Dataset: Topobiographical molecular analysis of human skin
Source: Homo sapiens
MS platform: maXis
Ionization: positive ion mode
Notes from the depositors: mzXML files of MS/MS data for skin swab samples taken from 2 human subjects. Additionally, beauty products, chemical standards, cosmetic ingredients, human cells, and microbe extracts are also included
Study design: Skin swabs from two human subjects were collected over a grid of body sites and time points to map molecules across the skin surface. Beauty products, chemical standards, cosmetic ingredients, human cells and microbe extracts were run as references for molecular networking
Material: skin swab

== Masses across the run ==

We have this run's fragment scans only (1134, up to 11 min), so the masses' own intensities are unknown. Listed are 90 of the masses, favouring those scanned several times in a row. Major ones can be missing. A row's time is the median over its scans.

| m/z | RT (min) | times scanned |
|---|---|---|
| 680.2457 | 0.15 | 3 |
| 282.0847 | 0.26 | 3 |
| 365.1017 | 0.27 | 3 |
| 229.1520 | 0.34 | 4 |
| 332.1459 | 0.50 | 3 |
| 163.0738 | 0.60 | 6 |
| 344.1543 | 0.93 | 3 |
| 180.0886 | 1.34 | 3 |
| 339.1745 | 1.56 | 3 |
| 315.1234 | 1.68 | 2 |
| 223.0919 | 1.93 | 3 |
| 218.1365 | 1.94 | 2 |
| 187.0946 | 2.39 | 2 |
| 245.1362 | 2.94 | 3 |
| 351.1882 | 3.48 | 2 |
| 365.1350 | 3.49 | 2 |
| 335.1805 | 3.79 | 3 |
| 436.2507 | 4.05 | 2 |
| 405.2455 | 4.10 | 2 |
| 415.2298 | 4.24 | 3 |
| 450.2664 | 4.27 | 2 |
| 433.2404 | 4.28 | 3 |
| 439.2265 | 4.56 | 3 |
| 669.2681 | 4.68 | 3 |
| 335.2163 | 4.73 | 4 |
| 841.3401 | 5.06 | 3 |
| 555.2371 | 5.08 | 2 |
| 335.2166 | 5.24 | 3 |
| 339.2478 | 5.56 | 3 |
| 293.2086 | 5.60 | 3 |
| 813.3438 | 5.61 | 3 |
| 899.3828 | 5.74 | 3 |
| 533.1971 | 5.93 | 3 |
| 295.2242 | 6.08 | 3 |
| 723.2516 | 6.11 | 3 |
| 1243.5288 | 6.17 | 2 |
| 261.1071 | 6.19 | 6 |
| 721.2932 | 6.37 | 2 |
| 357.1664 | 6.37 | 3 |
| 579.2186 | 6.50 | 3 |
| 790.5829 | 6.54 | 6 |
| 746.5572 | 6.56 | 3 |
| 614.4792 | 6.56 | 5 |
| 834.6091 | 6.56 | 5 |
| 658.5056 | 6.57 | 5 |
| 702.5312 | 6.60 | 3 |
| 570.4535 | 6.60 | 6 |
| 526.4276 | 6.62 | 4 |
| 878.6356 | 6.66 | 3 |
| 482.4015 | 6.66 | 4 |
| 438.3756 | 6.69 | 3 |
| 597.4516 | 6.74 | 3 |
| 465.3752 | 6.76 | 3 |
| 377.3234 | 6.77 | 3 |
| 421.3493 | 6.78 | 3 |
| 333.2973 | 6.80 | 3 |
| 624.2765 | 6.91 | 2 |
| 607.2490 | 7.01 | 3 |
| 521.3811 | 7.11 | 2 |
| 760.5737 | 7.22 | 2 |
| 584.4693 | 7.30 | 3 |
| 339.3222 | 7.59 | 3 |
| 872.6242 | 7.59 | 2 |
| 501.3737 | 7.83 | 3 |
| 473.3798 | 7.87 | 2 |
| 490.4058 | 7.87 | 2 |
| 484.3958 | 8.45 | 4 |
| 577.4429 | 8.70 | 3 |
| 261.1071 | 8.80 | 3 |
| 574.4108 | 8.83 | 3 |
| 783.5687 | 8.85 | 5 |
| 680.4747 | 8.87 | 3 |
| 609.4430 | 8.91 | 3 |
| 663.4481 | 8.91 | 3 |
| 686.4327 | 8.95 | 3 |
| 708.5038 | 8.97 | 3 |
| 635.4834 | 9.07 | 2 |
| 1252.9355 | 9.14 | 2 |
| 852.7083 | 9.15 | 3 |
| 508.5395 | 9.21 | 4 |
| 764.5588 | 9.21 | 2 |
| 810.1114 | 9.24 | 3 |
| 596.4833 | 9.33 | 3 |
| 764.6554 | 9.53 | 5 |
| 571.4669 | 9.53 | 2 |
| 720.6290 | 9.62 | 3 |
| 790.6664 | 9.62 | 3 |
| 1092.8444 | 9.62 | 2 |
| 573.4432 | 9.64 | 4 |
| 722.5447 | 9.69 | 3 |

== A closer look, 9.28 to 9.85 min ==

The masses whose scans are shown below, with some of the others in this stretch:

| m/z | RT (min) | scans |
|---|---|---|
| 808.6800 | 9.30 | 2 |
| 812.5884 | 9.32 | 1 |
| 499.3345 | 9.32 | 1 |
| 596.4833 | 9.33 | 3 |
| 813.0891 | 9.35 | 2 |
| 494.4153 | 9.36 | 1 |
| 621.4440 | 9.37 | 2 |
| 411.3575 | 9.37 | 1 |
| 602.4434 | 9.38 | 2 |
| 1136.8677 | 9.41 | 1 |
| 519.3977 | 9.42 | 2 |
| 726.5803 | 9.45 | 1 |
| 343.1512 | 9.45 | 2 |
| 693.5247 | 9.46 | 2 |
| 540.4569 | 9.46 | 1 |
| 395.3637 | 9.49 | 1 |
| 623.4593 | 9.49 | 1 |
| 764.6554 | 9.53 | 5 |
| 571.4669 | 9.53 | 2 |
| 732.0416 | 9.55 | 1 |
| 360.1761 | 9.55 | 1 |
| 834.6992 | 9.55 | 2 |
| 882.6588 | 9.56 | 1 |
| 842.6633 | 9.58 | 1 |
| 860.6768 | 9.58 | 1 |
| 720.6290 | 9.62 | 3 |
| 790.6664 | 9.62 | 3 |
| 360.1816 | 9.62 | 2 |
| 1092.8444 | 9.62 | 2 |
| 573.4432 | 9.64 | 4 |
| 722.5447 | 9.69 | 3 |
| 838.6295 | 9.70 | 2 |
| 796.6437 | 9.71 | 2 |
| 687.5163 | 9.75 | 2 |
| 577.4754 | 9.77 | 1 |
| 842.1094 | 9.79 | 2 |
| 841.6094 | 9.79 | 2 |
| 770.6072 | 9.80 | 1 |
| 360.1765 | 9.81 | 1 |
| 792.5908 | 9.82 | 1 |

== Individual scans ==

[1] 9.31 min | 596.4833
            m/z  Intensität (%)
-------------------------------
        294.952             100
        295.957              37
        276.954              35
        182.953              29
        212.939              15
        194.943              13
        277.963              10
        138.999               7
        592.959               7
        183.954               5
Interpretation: Tentative composition C35H66NO6+. This scan alone may not settle the call. Much of the strong signal is not assigned to this ion.

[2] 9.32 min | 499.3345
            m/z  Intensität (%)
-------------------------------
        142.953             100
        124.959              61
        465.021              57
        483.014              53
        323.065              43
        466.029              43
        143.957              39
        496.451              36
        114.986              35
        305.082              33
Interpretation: Tentative composition C29H48NaO5+. Another ion of the same compound would help confirm this. Much of the strong signal is not assigned to this ion.

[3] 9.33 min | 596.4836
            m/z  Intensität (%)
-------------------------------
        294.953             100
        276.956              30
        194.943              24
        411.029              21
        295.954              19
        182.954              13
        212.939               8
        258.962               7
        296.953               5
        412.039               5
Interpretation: Tentative composition C35H66NO6+. This scan alone may not settle the call. Much of the strong signal is not assigned to this ion.

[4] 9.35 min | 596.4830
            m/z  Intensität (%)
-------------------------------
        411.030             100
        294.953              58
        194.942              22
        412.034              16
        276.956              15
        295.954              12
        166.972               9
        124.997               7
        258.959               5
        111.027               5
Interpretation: Tentative composition C35H66NO6+. This scan alone may not settle the call. Much of the strong signal is not assigned to this ion.

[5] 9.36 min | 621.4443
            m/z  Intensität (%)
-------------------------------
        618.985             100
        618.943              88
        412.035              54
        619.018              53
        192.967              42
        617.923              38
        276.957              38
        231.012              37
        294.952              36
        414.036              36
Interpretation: Tentative composition C38H62NaO5+. Another ion of the same compound would help confirm this.

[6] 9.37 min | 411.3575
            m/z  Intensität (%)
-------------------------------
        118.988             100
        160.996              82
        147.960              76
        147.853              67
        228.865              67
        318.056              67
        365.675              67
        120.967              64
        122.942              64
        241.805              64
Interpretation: Tentative composition C29H47O+. May be an in-source fragment.

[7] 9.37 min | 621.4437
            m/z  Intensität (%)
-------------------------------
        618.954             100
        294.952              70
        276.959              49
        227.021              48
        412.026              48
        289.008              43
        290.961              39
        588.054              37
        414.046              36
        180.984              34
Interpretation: Tentative composition C38H62NaO5+. Another ion of the same compound would help confirm this. Much of the strong signal is not assigned to this ion.

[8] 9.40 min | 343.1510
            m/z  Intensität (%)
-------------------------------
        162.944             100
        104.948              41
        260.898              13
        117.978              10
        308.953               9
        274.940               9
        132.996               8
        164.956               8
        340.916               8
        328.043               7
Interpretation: Tentative composition C20H23O5+. This scan alone may not settle the call. Much of the strong signal is not assigned to this ion.

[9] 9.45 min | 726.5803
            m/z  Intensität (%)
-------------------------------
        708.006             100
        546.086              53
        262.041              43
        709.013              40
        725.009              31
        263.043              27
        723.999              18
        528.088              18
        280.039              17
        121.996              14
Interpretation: Tentative composition C42H80NO8+. This scan alone may not settle the call. Much of the strong signal is not assigned to this ion.

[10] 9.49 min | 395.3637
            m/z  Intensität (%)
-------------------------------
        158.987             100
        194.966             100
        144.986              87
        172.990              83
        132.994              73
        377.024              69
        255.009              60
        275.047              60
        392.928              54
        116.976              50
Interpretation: Tentative composition C29H47+. May be an in-source fragment.

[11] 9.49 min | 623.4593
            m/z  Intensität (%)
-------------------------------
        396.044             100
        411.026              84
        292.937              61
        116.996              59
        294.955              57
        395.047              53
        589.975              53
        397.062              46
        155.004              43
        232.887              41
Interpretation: Tentative composition C38H64NaO5+. Another ion of the same compound would help confirm this.

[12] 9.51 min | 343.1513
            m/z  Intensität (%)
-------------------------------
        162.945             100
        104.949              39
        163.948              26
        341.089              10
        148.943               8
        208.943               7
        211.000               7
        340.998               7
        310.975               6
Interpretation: The ion is C20H23O5+. This scan alone may not settle the call. Much of the strong signal is not assigned to this ion.

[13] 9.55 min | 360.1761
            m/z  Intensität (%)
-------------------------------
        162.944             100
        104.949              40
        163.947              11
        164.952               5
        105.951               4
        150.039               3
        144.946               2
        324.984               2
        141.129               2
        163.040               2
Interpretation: Tentative composition C20H26NO5+. This scan alone may not settle the call. Much of the strong signal is not assigned to this ion.

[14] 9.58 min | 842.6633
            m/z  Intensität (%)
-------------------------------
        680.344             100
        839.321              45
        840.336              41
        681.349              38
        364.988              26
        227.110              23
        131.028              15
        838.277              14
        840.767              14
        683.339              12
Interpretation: Tentative composition C48H92NO10+. This scan alone may not settle the call. Much of the strong signal is not assigned to this ion.

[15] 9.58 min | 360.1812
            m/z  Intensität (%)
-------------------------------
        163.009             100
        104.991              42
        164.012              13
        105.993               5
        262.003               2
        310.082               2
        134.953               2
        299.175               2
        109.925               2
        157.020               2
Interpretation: Tentative composition C20H26NO5+. This scan alone may not settle the call. Much of the strong signal is not assigned to this ion.

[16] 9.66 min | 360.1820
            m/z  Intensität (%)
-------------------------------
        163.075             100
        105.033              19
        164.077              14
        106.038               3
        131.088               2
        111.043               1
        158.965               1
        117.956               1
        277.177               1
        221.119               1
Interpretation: [M+NH4]+ of C20H22O5; probably Di(propylene glycol) dibenzoate, CC(COCC(C)OC(=O)c1ccccc1)OC(=O)c1ccccc1 or a near isomer. (p = 0.82). Class: Benzene and substituted derivatives.
Possible structures for C20H22O5 [M+NH4]+ (probability):
  Di(propylene glycol) dibenzoate, CC(COCC(C)OC(=O)c1ccccc1)OC(=O)c1ccccc1 0.34
  2-(2-benzoyloxypropoxy)propyl benzoate, CC(COC(=O)c1ccccc1)OCC(C)OC(=O)c1ccccc1 0.14
  2-(1-benzoyloxypropan-2-yloxy)propyl benzoate, CC(COC(=O)c1ccccc1)OC(C)COC(=O)c1ccccc1 0.06
  3-(3-benzoyloxypropoxy)propyl benzoate, O=C(OCCCOCCCOC(=O)c1ccccc1)c1ccccc1 0.04
  other 0.42
Peak formulas, by exact mass:
  105.033 C7H5O+
  163.075 C10H11O2+

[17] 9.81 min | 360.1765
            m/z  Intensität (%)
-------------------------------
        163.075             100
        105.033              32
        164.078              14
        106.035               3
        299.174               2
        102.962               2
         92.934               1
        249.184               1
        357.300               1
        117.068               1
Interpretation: [M+NH4]+ of C20H22O5; probably Di(propylene glycol) dibenzoate, CC(COCC(C)OC(=O)c1ccccc1)OC(=O)c1ccccc1 or a near isomer. (p = 0.82). Class: Benzene and substituted derivatives.
Possible structures for C20H22O5 [M+NH4]+ (probability):
  Di(propylene glycol) dibenzoate, CC(COCC(C)OC(=O)c1ccccc1)OC(=O)c1ccccc1 0.34
  2-(2-benzoyloxypropoxy)propyl benzoate, CC(COC(=O)c1ccccc1)OCC(C)OC(=O)c1ccccc1 0.14
  2-(1-benzoyloxypropan-2-yloxy)propyl benzoate, CC(COC(=O)c1ccccc1)OC(C)COC(=O)c1ccccc1 0.06
  3-(3-benzoyloxypropoxy)propyl benzoate, O=C(OCCCOCCCOC(=O)c1ccccc1)c1ccccc1 0.04
  other 0.42
Peak formulas, by exact mass:
  105.033 C7H5O+
  163.075 C10H11O2+

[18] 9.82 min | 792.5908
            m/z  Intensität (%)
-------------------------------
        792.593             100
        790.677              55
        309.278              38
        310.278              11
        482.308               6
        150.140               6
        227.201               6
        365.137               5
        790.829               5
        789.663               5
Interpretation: The ion is C44H83NNaO9+. Another ion of the same compound would help confirm this.

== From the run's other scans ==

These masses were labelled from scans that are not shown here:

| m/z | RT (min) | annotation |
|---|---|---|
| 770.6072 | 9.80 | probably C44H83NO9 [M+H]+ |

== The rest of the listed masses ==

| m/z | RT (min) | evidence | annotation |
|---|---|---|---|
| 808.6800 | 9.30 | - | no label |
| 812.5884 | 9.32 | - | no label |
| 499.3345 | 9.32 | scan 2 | tentatively C29H48NaO5+ (the spectrum may be mixed) |
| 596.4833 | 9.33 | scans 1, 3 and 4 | tentatively C35H66NO6+ (the spectrum may be mixed) |
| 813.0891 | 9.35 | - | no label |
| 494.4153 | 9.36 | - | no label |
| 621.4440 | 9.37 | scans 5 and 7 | tentatively C38H62NaO5+ |
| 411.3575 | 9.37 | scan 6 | tentatively C29H47O+ |
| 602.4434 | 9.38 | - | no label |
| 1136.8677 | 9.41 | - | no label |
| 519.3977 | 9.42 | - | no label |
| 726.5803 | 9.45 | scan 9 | tentatively C42H80NO8+ (the spectrum may be mixed) |
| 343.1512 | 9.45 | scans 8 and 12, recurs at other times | tentatively C20H23O5+ (the spectrum may be mixed) (perhaps background, or a peak's tail) |
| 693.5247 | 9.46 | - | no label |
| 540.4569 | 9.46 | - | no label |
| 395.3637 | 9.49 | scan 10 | tentatively C29H47+ |
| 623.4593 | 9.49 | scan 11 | tentatively C38H64NaO5+ |
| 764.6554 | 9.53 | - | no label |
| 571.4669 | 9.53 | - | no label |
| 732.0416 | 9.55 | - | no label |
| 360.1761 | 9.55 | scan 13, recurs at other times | tentatively C20H26NO5+ (the spectrum may be mixed) (perhaps background, or a peak's tail) |
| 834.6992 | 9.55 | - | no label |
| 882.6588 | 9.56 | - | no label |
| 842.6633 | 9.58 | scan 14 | tentatively C48H92NO10+ (the spectrum may be mixed) |
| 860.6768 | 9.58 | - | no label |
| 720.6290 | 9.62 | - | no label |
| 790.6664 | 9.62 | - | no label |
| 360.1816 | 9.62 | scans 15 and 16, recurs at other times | likely Di(propylene glycol) dibenzoate or an isomer, C20H22O5 [M+NH4]+, usually a lab contaminant (perhaps background, or a peak's tail) |
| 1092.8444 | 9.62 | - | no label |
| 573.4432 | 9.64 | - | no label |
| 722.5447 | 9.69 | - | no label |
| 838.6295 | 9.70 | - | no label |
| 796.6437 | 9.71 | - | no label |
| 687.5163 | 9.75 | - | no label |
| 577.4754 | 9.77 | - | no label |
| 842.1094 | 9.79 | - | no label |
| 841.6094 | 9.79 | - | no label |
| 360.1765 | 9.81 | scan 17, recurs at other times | likely Di(propylene glycol) dibenzoate or an isomer, C20H22O5 [M+NH4]+, usually a lab contaminant (perhaps background, or a peak's tail) |
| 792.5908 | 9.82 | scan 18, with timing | probably [M+Na]+ of the molecule that gives 770.6072 (C44H83NO9) |

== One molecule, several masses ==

- At 9.80 min, 2 masses probably come from one molecule, C44H83NO9: 770.6072 [M+H]+ and 792.5908 [M+Na]+.